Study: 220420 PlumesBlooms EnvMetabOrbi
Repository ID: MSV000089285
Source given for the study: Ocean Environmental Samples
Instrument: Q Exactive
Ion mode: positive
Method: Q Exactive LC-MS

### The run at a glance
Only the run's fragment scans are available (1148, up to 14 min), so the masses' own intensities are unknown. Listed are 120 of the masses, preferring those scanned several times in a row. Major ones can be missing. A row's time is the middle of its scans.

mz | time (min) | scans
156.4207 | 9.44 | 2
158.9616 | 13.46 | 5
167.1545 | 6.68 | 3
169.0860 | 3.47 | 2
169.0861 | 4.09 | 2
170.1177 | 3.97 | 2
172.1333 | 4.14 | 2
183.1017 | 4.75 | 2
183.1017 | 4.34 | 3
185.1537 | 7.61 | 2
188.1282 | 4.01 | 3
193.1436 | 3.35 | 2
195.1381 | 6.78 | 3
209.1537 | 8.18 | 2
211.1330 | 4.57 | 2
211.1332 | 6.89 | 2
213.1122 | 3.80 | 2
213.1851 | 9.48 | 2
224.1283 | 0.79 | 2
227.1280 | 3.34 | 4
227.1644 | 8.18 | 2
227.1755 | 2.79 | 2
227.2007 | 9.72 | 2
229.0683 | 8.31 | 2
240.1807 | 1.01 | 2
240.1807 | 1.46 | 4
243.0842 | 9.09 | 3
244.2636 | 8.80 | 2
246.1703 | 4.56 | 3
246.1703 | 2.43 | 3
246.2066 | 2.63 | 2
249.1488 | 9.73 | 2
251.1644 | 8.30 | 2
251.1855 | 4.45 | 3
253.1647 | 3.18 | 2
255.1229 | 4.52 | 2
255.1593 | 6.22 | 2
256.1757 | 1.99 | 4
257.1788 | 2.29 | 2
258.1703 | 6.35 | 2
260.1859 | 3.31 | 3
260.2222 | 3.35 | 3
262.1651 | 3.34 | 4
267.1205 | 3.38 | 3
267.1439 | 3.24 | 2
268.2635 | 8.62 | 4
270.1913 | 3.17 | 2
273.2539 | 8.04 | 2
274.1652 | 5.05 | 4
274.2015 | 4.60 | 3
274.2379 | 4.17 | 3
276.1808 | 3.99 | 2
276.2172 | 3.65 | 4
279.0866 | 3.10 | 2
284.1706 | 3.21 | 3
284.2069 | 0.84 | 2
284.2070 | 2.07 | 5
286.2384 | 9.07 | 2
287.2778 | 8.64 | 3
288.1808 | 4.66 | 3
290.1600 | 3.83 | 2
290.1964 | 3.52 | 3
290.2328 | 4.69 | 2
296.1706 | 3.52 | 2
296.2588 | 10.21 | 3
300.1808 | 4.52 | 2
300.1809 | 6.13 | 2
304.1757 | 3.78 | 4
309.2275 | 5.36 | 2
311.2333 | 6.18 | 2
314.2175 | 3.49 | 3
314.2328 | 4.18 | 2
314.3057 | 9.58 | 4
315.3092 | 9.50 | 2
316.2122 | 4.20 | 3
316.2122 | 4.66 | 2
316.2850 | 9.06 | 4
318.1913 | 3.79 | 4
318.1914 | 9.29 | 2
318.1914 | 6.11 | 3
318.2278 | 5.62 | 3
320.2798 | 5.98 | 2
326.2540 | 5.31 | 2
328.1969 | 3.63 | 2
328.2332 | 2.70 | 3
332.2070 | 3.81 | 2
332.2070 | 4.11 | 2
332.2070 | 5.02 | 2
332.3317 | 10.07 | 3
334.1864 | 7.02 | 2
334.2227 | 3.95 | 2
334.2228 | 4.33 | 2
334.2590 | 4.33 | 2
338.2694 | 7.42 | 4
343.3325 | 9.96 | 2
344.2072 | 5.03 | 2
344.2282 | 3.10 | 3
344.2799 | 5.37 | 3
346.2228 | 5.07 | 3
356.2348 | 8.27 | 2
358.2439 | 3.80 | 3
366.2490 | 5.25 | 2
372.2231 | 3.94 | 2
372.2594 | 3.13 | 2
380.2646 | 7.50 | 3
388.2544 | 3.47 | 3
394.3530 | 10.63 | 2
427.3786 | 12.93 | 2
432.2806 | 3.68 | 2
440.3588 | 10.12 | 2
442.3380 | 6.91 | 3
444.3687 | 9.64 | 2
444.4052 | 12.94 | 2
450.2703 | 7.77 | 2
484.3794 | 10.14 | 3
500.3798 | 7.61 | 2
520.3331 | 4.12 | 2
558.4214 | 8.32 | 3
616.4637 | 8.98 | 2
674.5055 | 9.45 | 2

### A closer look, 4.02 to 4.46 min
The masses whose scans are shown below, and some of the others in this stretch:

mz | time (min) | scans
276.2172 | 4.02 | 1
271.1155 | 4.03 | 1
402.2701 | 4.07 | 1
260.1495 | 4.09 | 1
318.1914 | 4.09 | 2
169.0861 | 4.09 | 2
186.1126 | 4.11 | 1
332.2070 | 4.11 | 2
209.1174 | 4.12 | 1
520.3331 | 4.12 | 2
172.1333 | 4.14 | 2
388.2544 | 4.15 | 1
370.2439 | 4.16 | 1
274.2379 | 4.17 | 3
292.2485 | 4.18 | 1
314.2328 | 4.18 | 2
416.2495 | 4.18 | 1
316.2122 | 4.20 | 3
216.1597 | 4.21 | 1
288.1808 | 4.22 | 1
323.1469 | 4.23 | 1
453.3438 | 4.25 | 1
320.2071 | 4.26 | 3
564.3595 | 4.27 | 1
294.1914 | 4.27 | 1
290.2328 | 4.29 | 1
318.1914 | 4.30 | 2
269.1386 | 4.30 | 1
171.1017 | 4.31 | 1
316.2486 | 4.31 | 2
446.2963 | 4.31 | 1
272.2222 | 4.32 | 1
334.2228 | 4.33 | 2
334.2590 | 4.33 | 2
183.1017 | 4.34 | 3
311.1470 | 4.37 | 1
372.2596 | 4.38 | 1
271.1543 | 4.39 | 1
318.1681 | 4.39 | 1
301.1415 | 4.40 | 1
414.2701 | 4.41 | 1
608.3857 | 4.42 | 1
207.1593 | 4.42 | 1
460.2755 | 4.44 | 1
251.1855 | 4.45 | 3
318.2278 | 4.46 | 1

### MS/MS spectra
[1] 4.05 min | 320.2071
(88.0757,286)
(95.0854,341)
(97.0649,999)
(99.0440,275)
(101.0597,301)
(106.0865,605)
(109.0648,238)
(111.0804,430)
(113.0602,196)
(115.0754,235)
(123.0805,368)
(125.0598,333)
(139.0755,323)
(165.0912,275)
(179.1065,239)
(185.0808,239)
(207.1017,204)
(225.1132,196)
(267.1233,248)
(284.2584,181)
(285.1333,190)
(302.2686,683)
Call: Tentative composition C15H30NO6+.
Fragment ions: 225.1132 = C12H17O4+ | 207.1017 = C12H15O3+ | 165.0912 = C10H13O2+ | 139.0755 = C8H11O2+ | 125.0598 = C7H9O2+ | 115.0754 = C6H11O2+ | 113.0602 = C6H9O2+ | 111.0804 = C7H11O+ | 109.0648 = C7H9O+ | 101.0597 = C5H9O2+ | 99.0440 = C5H7O2+ | 97.0649 = C6H9O+ | 95.0854 = C7H11+

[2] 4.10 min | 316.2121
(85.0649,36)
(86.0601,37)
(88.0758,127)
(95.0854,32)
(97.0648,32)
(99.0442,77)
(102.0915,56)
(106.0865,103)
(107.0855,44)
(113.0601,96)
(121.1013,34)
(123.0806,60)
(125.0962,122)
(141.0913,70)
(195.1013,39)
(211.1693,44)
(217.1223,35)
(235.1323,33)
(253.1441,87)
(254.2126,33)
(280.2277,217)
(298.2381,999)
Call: Ion C16H30NO5+, likely [M+NH4]+ of C16H26O5; structure open.

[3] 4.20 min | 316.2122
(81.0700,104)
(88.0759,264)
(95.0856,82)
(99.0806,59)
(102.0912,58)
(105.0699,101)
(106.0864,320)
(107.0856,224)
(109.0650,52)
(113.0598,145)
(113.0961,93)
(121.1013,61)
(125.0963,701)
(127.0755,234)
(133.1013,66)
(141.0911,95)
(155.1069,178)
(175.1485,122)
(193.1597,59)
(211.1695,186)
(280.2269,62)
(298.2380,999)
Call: Tentative composition C16H30NO5+.
Fragment ions: 211.1695 = C13H23O2+ (C3H7NO3 lost) | 193.1597 = C13H21O+ (C3H9NO4 lost) | 175.1485 = C13H19+ | 155.1069 = C9H15O2+ (C7H15NO3 lost) | 141.0911 = C8H13O2+ (C8H17NO3 lost) | 133.1013 = C10H13+ | 127.0755 = C7H11O2+ (C9H19NO3 lost) | 125.0963 = C8H13O+ (C8H17NO4 lost) | 121.1013 = C9H13+ (C7H17NO5 lost) | 113.0961 = C7H13O+ | 113.0598 = C6H9O2+ | 109.0650 = C7H9O+ | 107.0856 = C8H11+ | 105.0699 = C8H9+ | 99.0806 = C6H11O+ | 95.0856 = C7H11+ | 81.0700 = C6H9+

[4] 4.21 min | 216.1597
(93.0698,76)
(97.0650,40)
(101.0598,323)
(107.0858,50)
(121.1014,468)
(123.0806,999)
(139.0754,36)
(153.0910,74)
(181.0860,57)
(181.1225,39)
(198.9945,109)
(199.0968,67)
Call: Ion C11H22NO3+, likely [M+NH4]+ of C11H18O3; structure open.
Fragment ions: 153.0910 = C9H13O2+ | 121.1014 = C9H13+ | 107.0858 = C8H11+ | 101.0598 = C5H9O2+ (C6H13NO lost) | 97.0650 = C6H9O+ (C5H13NO2 lost) | 93.0698 = C7H9+
Ranked candidates for C11H18O3 [M+NH4]+: 0.05 undecane-2,5,10-trione, CC(=O)CCCCC(=O)CCC(C)=O | 0.05 undecane-2,6,10-trione, CC(=O)CCCC(=O)CCCC(C)=O | 0.04 5-acetylnonane-2,8-dione, CC(=O)CCC(CCC(C)=O)C(C)=O | 0.86 something else

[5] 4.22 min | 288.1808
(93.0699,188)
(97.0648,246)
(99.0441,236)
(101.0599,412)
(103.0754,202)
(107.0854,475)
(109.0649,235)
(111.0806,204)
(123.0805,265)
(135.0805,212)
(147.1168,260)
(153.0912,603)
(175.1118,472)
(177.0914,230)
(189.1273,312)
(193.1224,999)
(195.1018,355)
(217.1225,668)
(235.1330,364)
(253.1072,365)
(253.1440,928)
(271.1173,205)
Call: Ion C14H26NO5+, likely [M+NH4]+ of C14H22O5; structure open.
Fragment ions: 253.1440 = C14H21O4+ (H2O + NH3 lost) | 235.1330 = C14H19O3+ (2 H2O + NH3 lost) | 217.1225 = C14H17O2+ | 195.1018 = C11H15O3+ | 193.1224 = C12H17O2+ | 189.1273 = C13H17O+ | 177.0914 = C11H13O2+ | 175.1118 = C12H15O+ | 153.0912 = C9H13O2+ (C5H13NO3 lost) | 147.1168 = C11H15+ | 135.0805 = C9H11O+ | 111.0806 = C7H11O+ (C7H15NO4 lost) | 109.0649 = C7H9O+ (C7H17NO4 lost) | 107.0854 = C8H11+ (C6H15NO5 lost) | 103.0754 = C5H11O2+ (C9H15NO3 lost) | 101.0599 = C5H9O2+ (C9H17NO3 lost) | 99.0441 = C5H7O2+ (C9H19NO3 lost) | 97.0648 = C6H9O+ (C8H17NO4 lost) | 93.0699 = C7H9+ (C7H17NO5 lost)

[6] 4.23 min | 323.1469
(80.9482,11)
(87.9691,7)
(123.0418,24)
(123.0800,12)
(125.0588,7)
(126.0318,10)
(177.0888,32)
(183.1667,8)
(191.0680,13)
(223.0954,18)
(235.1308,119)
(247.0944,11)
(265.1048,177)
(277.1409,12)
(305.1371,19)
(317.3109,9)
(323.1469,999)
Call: Ion C15H24NaO6+, likely [M+Na]+ of C15H24O6; structure open.
Fragment ions: 323.1469 = precursor | 305.1371 = C15H22NaO5+ (H2O lost) | 277.1409 = C14H22NaO4+ (CH2O2 lost) | 265.1048 = C12H18NaO5+ (C3H6O lost) | 247.0944 = C12H16NaO4+ (C3H8O2 lost) | 235.1308 = C12H20NaO3+ (C3H4O3 lost) | 223.0954 = C10H16NaO4+ (C5H8O2 lost) | 191.0680 = C9H12NaO3+ (C6H12O3 lost) | 177.0888 = C9H14NaO2+ (C6H10O4 lost) | 123.0418 = C5H8NaO2+

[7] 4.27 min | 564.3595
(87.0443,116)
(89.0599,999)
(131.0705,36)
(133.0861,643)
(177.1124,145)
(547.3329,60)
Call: [M+NH4]+ of dodecaethylene glycol (C24H50O13); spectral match. OCCOCCOCCOCCOCCOCCOCCOCCOCCOCCOCCOCCO. (Organooxygen compounds).
Fragment ions: 547.3329 = C24H51O13+ (NH3 lost) | 177.1124 = C8H17O4+ (piece *CCOCCOCCOCCO) | 133.0861 = C6H13O3+ (piece *CCOCCOCCO) | 131.0705 = C6H11O3+ | 89.0599 = C4H9O2+ (piece *CCOCCO) | 87.0443 = C4H7O2+

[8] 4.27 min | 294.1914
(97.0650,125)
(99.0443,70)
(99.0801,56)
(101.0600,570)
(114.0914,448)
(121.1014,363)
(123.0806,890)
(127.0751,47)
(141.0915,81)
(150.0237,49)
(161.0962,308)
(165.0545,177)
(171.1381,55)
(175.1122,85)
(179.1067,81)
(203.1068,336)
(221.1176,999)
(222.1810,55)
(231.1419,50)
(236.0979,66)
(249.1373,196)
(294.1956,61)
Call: Ion formula C13H28NO6+; adduct and structure open. This ion alone may not settle the call.
Fragment ions: 179.1067 = C11H15O2+ | 175.1122 = C12H15O+ | 171.1381 = C10H19O2+ (C3H9NO4 lost) | 161.0962 = C11H13O+ | 141.0915 = C8H13O2+ | 127.0751 = C7H11O2+ | 121.1014 = C9H13+ | 114.0914 = C6H12NO+ (C7H16O5 lost) | 101.0600 = C5H9O2+ (C8H19NO4 lost) | 99.0801 = C6H11O+ (C7H17NO5 lost) | 99.0443 = C5H7O2+ | 97.0650 = C6H9O+

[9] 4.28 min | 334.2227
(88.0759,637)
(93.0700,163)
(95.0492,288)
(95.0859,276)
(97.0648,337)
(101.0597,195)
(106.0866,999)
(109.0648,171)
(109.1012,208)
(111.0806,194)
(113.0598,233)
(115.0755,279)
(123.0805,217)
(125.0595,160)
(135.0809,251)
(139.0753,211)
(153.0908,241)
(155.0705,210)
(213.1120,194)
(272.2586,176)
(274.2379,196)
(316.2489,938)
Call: Tentative composition C16H32NO6+.
Fragment ions: 155.0705 = C8H11O3+ | 153.0908 = C9H13O2+ | 139.0753 = C8H11O2+ | 135.0809 = C9H11O+ | 125.0595 = C7H9O2+ | 115.0755 = C6H11O2+ | 113.0598 = C6H9O2+ | 111.0806 = C7H11O+ | 109.1012 = C8H13+ | 109.0648 = C7H9O+ | 106.0866 = C4H12NO2+ | 101.0597 = C5H9O2+ | 97.0648 = C6H9O+ | 95.0859 = C7H11+ | 95.0492 = C6H7O+ | 93.0700 = C7H9+ | 88.0759 = C4H10NO+
Ranked candidates for C16H28O6 [M+NH4]+: 0.13 CCCCOC1C(C2COC(C)(C)O2)OC2OC(C)(C)OC21 | 0.87 something else

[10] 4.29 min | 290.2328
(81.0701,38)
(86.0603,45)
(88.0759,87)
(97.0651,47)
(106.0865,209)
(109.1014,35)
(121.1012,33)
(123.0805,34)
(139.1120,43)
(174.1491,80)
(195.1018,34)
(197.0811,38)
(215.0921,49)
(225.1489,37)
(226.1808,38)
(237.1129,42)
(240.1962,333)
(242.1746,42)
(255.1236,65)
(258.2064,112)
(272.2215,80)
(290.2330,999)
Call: Ion formula C15H32NO4+; adduct and structure open.
Fragment ions: 290.2330 = precursor | 272.2215 = C15H30NO3+ (H2O lost) | 258.2064 = C14H28NO3+ (CH4O lost) | 242.1746 = C13H24NO3+ | 240.1962 = C14H26NO2+ | 226.1808 = C13H24NO2+ | 174.1491 = C9H20NO2+ (C6H12O2 lost) | 139.1120 = C9H15O+ | 121.1012 = C9H13+ | 109.1014 = C8H13+ | 106.0865 = C4H12NO2+ (C11H20O2 lost) | 97.0651 = C6H9O+ | 88.0759 = C4H10NO+ | 86.0603 = C4H8NO+ | 81.0701 = C6H9+

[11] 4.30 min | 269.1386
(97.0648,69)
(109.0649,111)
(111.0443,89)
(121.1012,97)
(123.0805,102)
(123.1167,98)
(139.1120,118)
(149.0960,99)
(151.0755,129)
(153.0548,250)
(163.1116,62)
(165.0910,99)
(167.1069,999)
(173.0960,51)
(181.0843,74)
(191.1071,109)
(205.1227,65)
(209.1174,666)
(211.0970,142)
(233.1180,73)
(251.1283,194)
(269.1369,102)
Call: Level 4: C14H21O5+.
Fragment ions: 269.1369 = precursor | 251.1283 = C14H19O4+ (H2O lost) | 233.1180 = C14H17O3+ (2 H2O lost) | 211.0970 = C11H15O4+ (C3H6O lost) | 209.1174 = C12H17O3+ (C2H4O2 lost) | 205.1227 = C13H17O2+ (CH2O2 + H2O lost) | 191.1071 = C12H15O2+ (C2H6O3 lost) | 173.0960 = C12H13O+ | 167.1069 = C10H15O2+ (C4H6O3 lost) | 165.0910 = C10H13O2+ (C4H8O3 lost) | 163.1116 = C11H15O+ (C3H6O4 lost) | 153.0548 = C8H9O3+ (C6H12O2 lost) | 151.0755 = C9H11O2+ (C5H10O3 lost) | 149.0960 = C10H13O+ (C4H8O4 lost) | 139.1120 = C9H15O+ (C5H6O4 lost) | 123.1167 = C9H15+ (C5H6O5 lost) | 121.1012 = C9H13+ (C5H8O5 lost) | 111.0443 = C6H7O2+ (C8H14O3 lost) | 109.0649 = C7H9O+ (C7H12O4 lost) | 97.0648 = C6H9O+ (C8H12O4 lost)

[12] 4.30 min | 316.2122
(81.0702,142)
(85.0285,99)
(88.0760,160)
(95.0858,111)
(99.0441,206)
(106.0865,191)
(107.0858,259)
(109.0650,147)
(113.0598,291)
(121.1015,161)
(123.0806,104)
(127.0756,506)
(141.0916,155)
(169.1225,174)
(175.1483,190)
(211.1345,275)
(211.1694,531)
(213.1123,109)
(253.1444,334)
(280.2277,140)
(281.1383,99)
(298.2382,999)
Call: Ion C16H30NO5+, likely [M+NH4]+ of C16H26O5; structure open.
Fragment ions: 253.1444 = C14H21O4+ | 213.1123 = C11H17O4+ (C5H13NO lost) | 211.1694 = C13H23O2+ (C3H7NO3 lost) | 175.1483 = C13H19+ | 169.1225 = C10H17O2+ (C6H13NO3 lost) | 141.0916 = C8H13O2+ (C8H17NO3 lost) | 127.0756 = C7H11O2+ (C9H19NO3 lost) | 121.1015 = C9H13+ (C7H17NO5 lost) | 113.0598 = C6H9O2+ | 109.0650 = C7H9O+ | 107.0858 = C8H11+ | 99.0441 = C5H7O2+ | 95.0858 = C7H11+ | 85.0285 = C4H5O2+ | 81.0702 = C6H9+

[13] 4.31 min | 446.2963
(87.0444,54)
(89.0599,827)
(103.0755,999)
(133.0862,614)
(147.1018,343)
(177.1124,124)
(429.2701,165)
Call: Ion C19H44NO10+, likely [M+NH4]+ of C19H40O10; structure open. Likely class: Organooxygen compounds.
Fragment ions: 429.2701 = C19H41O10+ (NH3 lost) | 177.1124 = C8H17O4+ | 147.1018 = C7H15O3+ | 133.0862 = C6H13O3+ | 103.0755 = C5H11O2+ | 89.0599 = C4H9O2+ | 87.0444 = C4H7O2+
Ranked candidates for C19H40O10 [M+NH4]+: 0.50 nonaethylene glycol monomethyl ether, COCCOCCOCCOCCOCCOCCOCCOCCOCCO | 0.50 something else

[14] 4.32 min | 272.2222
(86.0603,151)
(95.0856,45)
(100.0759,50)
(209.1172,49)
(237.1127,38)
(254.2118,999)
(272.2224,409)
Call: Ion formula C15H30NO3+; adduct and structure open.
Fragment ions: 272.2224 = precursor | 254.2118 = C15H28NO2+ (H2O lost) | 100.0759 = C5H10NO+ (C10H20O2 lost) | 95.0856 = C7H11+ (C8H19NO3 lost) | 86.0603 = C4H8NO+ (C11H22O2 lost)

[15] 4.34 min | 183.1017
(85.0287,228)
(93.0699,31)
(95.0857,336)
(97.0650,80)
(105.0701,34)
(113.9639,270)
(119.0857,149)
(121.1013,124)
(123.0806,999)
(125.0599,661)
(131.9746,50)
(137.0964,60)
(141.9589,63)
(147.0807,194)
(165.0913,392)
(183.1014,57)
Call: Ion formula C10H15O3+; adduct and structure open.
Fragment ions: 183.1014 = precursor | 165.0913 = C10H13O2+ (H2O lost) | 147.0807 = C10H11O+ (2 H2O lost) | 137.0964 = C9H13O+ (CH2O2 lost) | 125.0599 = C7H9O2+ (C3H6O lost) | 121.1013 = C9H13+ (CH2O3 lost) | 119.0857 = C9H11+ (CH2O2 + H2O lost) | 97.0650 = C6H9O+ (C4H6O2 lost) | 95.0857 = C7H11+ (C3H4O3 lost) | 85.0287 = C4H5O2+ (C6H10O lost)

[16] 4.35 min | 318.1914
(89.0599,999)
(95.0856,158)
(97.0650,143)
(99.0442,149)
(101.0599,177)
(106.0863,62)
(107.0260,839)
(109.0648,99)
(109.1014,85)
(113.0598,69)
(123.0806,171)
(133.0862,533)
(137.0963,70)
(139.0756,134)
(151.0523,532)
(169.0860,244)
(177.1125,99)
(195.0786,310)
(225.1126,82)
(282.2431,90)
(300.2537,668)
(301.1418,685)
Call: Comes out with scan 6, and together they fit one molecule, C15H24O6, as [M+Na]+ there and [M+NH4]+ here. That would make the ion C15H28NO6+.

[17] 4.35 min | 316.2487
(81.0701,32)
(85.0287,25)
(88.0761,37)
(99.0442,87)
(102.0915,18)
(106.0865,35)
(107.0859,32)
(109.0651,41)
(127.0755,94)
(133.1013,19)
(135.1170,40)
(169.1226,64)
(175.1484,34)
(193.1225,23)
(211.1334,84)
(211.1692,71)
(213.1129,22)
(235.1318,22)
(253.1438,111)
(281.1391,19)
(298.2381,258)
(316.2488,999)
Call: Ion formula C17H34NO4+; adduct and structure open.
Fragment ions: 316.2488 = precursor | 298.2381 = C17H32NO3+ (H2O lost) | 211.1692 = C13H23O2+ (C4H11NO2 lost) | 169.1226 = C10H17O2+ (C7H17NO2 lost) | 135.1170 = C10H15+ | 133.1013 = C10H13+ | 127.0755 = C7H11O2+ (C10H23NO2 lost) | 109.0651 = C7H9O+ | 107.0859 = C8H11+ | 106.0865 = C4H12NO2+ | 102.0915 = C5H12NO+ | 99.0442 = C5H7O2+ | 88.0761 = C4H10NO+ | 85.0287 = C4H5O2+ | 81.0701 = C6H9+

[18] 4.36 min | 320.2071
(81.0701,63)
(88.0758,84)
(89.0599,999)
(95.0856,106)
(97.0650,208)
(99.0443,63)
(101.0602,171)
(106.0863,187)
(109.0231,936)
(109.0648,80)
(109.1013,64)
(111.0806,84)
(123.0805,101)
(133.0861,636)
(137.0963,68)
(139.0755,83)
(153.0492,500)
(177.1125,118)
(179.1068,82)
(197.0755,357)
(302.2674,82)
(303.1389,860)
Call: Tentative composition C15H30NO6+.

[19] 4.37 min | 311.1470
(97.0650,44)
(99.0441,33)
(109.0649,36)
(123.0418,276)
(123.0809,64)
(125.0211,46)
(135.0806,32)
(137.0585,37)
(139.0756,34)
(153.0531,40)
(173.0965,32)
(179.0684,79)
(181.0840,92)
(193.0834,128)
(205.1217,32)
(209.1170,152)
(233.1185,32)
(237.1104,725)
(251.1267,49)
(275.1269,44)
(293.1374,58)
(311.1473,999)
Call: Tentative composition C14H24NaO6+.
Fragment ions: 311.1473 = precursor | 251.1267 = C12H20NaO4+ (C2H4O2 lost) | 237.1104 = C11H18NaO4+ (C3H6O2 lost) | 233.1185 = C14H17O3+ | 209.1170 = C12H17O3+ | 205.1217 = C13H17O2+ | 193.0834 = C9H14NaO3+ (C5H10O3 lost) | 181.0840 = C8H14NaO3+ (C6H10O3 lost) | 179.0684 = C8H12NaO3+ (C6H12O3 lost) | 173.0965 = C12H13O+ | 153.0531 = C6H10NaO3+ (C8H14O3 lost) | 139.0756 = C8H11O2+ (C6H13NaO4 lost) | 135.0806 = C9H11O+ | 125.0211 = C4H6NaO3+ (C10H18O3 lost) | 123.0418 = C5H8NaO2+ (C9H16O4 lost) | 109.0649 = C7H9O+ | 99.0441 = C5H7O2+ | 97.0650 = C6H9O+

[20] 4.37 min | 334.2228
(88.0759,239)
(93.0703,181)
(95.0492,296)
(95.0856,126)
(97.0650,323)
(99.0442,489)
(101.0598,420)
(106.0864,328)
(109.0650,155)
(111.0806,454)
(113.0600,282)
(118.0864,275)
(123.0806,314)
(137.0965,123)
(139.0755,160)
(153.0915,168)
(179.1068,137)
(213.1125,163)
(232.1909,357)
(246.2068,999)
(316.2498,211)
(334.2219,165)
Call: Ion formula C16H32NO6+; adduct and structure open.
Fragment ions: 334.2219 = precursor | 246.2068 = C13H28NO3+ (C3H4O3 lost) | 232.1909 = C12H26NO3+ (C4H6O3 lost) | 179.1068 = C11H15O2+ | 153.0915 = C9H13O2+ | 139.0755 = C8H11O2+ | 137.0965 = C9H13O+ | 113.0600 = C6H9O2+ | 111.0806 = C7H11O+ | 109.0650 = C7H9O+ | 101.0598 = C5H9O2+ | 99.0442 = C5H7O2+ | 97.0650 = C6H9O+ | 95.0856 = C7H11+ | 95.0492 = C6H7O+ | 93.0703 = C7H9+

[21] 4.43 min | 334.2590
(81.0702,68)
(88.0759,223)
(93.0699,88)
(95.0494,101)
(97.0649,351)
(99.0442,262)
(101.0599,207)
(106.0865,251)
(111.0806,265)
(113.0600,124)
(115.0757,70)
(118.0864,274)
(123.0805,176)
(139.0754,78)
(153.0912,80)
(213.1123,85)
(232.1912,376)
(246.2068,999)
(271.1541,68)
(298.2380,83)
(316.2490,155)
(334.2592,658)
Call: Ion formula C17H36NO5+; adduct and structure open.
Fragment ions: 334.2592 = precursor | 316.2490 = C17H34NO4+ (H2O lost) | 298.2380 = C17H32NO3+ (2 H2O lost) | 246.2068 = C13H28NO3+ (C4H8O2 lost) | 232.1912 = C12H26NO3+ (C5H10O2 lost) | 153.0912 = C9H13O2+ | 139.0754 = C8H11O2+ | 118.0864 = C5H12NO2+ | 115.0757 = C6H11O2+ | 113.0600 = C6H9O2+ | 111.0806 = C7H11O+ | 106.0865 = C4H12NO2+ | 101.0599 = C5H9O2+ | 99.0442 = C5H7O2+ | 97.0649 = C6H9O+ | 95.0494 = C6H7O+ | 93.0699 = C7H9+ | 88.0759 = C4H10NO+ | 81.0702 = C6H9+

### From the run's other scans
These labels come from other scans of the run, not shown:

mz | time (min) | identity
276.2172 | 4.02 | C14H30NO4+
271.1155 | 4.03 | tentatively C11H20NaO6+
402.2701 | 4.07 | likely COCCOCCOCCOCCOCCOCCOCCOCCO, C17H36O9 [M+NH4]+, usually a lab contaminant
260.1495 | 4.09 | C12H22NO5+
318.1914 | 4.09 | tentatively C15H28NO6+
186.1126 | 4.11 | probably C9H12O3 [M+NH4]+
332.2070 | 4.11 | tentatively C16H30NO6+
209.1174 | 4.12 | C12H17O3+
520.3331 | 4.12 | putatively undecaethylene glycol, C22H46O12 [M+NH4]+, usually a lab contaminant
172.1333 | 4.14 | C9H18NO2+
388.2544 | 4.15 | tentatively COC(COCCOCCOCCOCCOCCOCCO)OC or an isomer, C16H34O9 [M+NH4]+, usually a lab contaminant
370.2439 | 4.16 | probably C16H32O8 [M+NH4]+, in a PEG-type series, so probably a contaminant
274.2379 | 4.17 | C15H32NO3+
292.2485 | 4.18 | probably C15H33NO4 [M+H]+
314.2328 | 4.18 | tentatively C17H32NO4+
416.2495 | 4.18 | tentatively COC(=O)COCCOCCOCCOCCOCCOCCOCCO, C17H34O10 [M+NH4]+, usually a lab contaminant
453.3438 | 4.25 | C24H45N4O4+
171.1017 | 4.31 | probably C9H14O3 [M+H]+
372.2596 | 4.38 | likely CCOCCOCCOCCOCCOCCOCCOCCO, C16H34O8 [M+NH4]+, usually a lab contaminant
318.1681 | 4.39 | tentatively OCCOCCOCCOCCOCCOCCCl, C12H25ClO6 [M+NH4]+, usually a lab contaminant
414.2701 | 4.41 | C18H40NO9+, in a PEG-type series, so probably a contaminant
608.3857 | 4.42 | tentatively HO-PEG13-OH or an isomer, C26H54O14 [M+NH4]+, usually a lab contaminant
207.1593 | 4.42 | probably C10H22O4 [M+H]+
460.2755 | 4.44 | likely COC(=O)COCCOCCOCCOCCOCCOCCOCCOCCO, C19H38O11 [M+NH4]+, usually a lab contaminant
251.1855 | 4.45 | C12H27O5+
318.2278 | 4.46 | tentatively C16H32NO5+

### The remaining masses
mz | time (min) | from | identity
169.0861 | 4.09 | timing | probably [M+H]+ of the molecule that gives 186.1126 (C9H12O3)
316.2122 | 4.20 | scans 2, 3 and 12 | probably C16H26O5 [M+NH4]+
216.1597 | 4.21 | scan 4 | probably C11H18O3 [M+NH4]+
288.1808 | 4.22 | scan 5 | probably C14H22O5 [M+NH4]+
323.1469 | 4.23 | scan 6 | probably C15H24O6 [M+Na]+
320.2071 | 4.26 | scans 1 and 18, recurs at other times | tentatively C15H30NO6+ (perhaps background, or a peak's tail)
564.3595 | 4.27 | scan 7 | putatively dodecaethylene glycol, C24H50O13 [M+NH4]+, usually a lab contaminant
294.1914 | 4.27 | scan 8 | probably C13H28NO6+
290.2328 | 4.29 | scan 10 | C15H32NO4+
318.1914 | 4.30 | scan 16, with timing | probably [M+NH4]+ of the molecule that gives 323.1469 (C15H24O6)
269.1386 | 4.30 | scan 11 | C14H21O5+
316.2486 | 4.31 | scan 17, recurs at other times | C17H34NO4+ (perhaps background, or a peak's tail)
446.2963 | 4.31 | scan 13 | probably C19H40O10 [M+NH4]+, in a PEG-type series, so probably a contaminant
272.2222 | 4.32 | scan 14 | C15H30NO3+
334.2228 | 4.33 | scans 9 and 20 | tentatively C16H32NO6+
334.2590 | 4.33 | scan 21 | C17H36NO5+
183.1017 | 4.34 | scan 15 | C10H15O3+
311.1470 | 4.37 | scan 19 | tentatively C14H24NaO6+
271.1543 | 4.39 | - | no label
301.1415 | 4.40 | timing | probably [M+H]+ of the molecule that gives 318.1681 (tentatively OCCOCCOCCOCCOCCOCCCl), usually a lab contaminant

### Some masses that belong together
- At 4.11 min, 2 masses probably come from one molecule, C9H12O3: 186.1126 [M+NH4]+ and 169.0861 [M+H]+.
- At 4.23 min, 2 masses probably come from one molecule, C15H24O6: 323.1469 [M+Na]+ and 318.1914 [M+NH4]+.
- At 4.39 min, 2 masses probably come from one molecule, tentatively OCCOCCOCCOCCOCCOCCCl (C12H25ClO6), usually a lab contaminant: 318.1681 [M+NH4]+ and 301.1415 [M+H]+.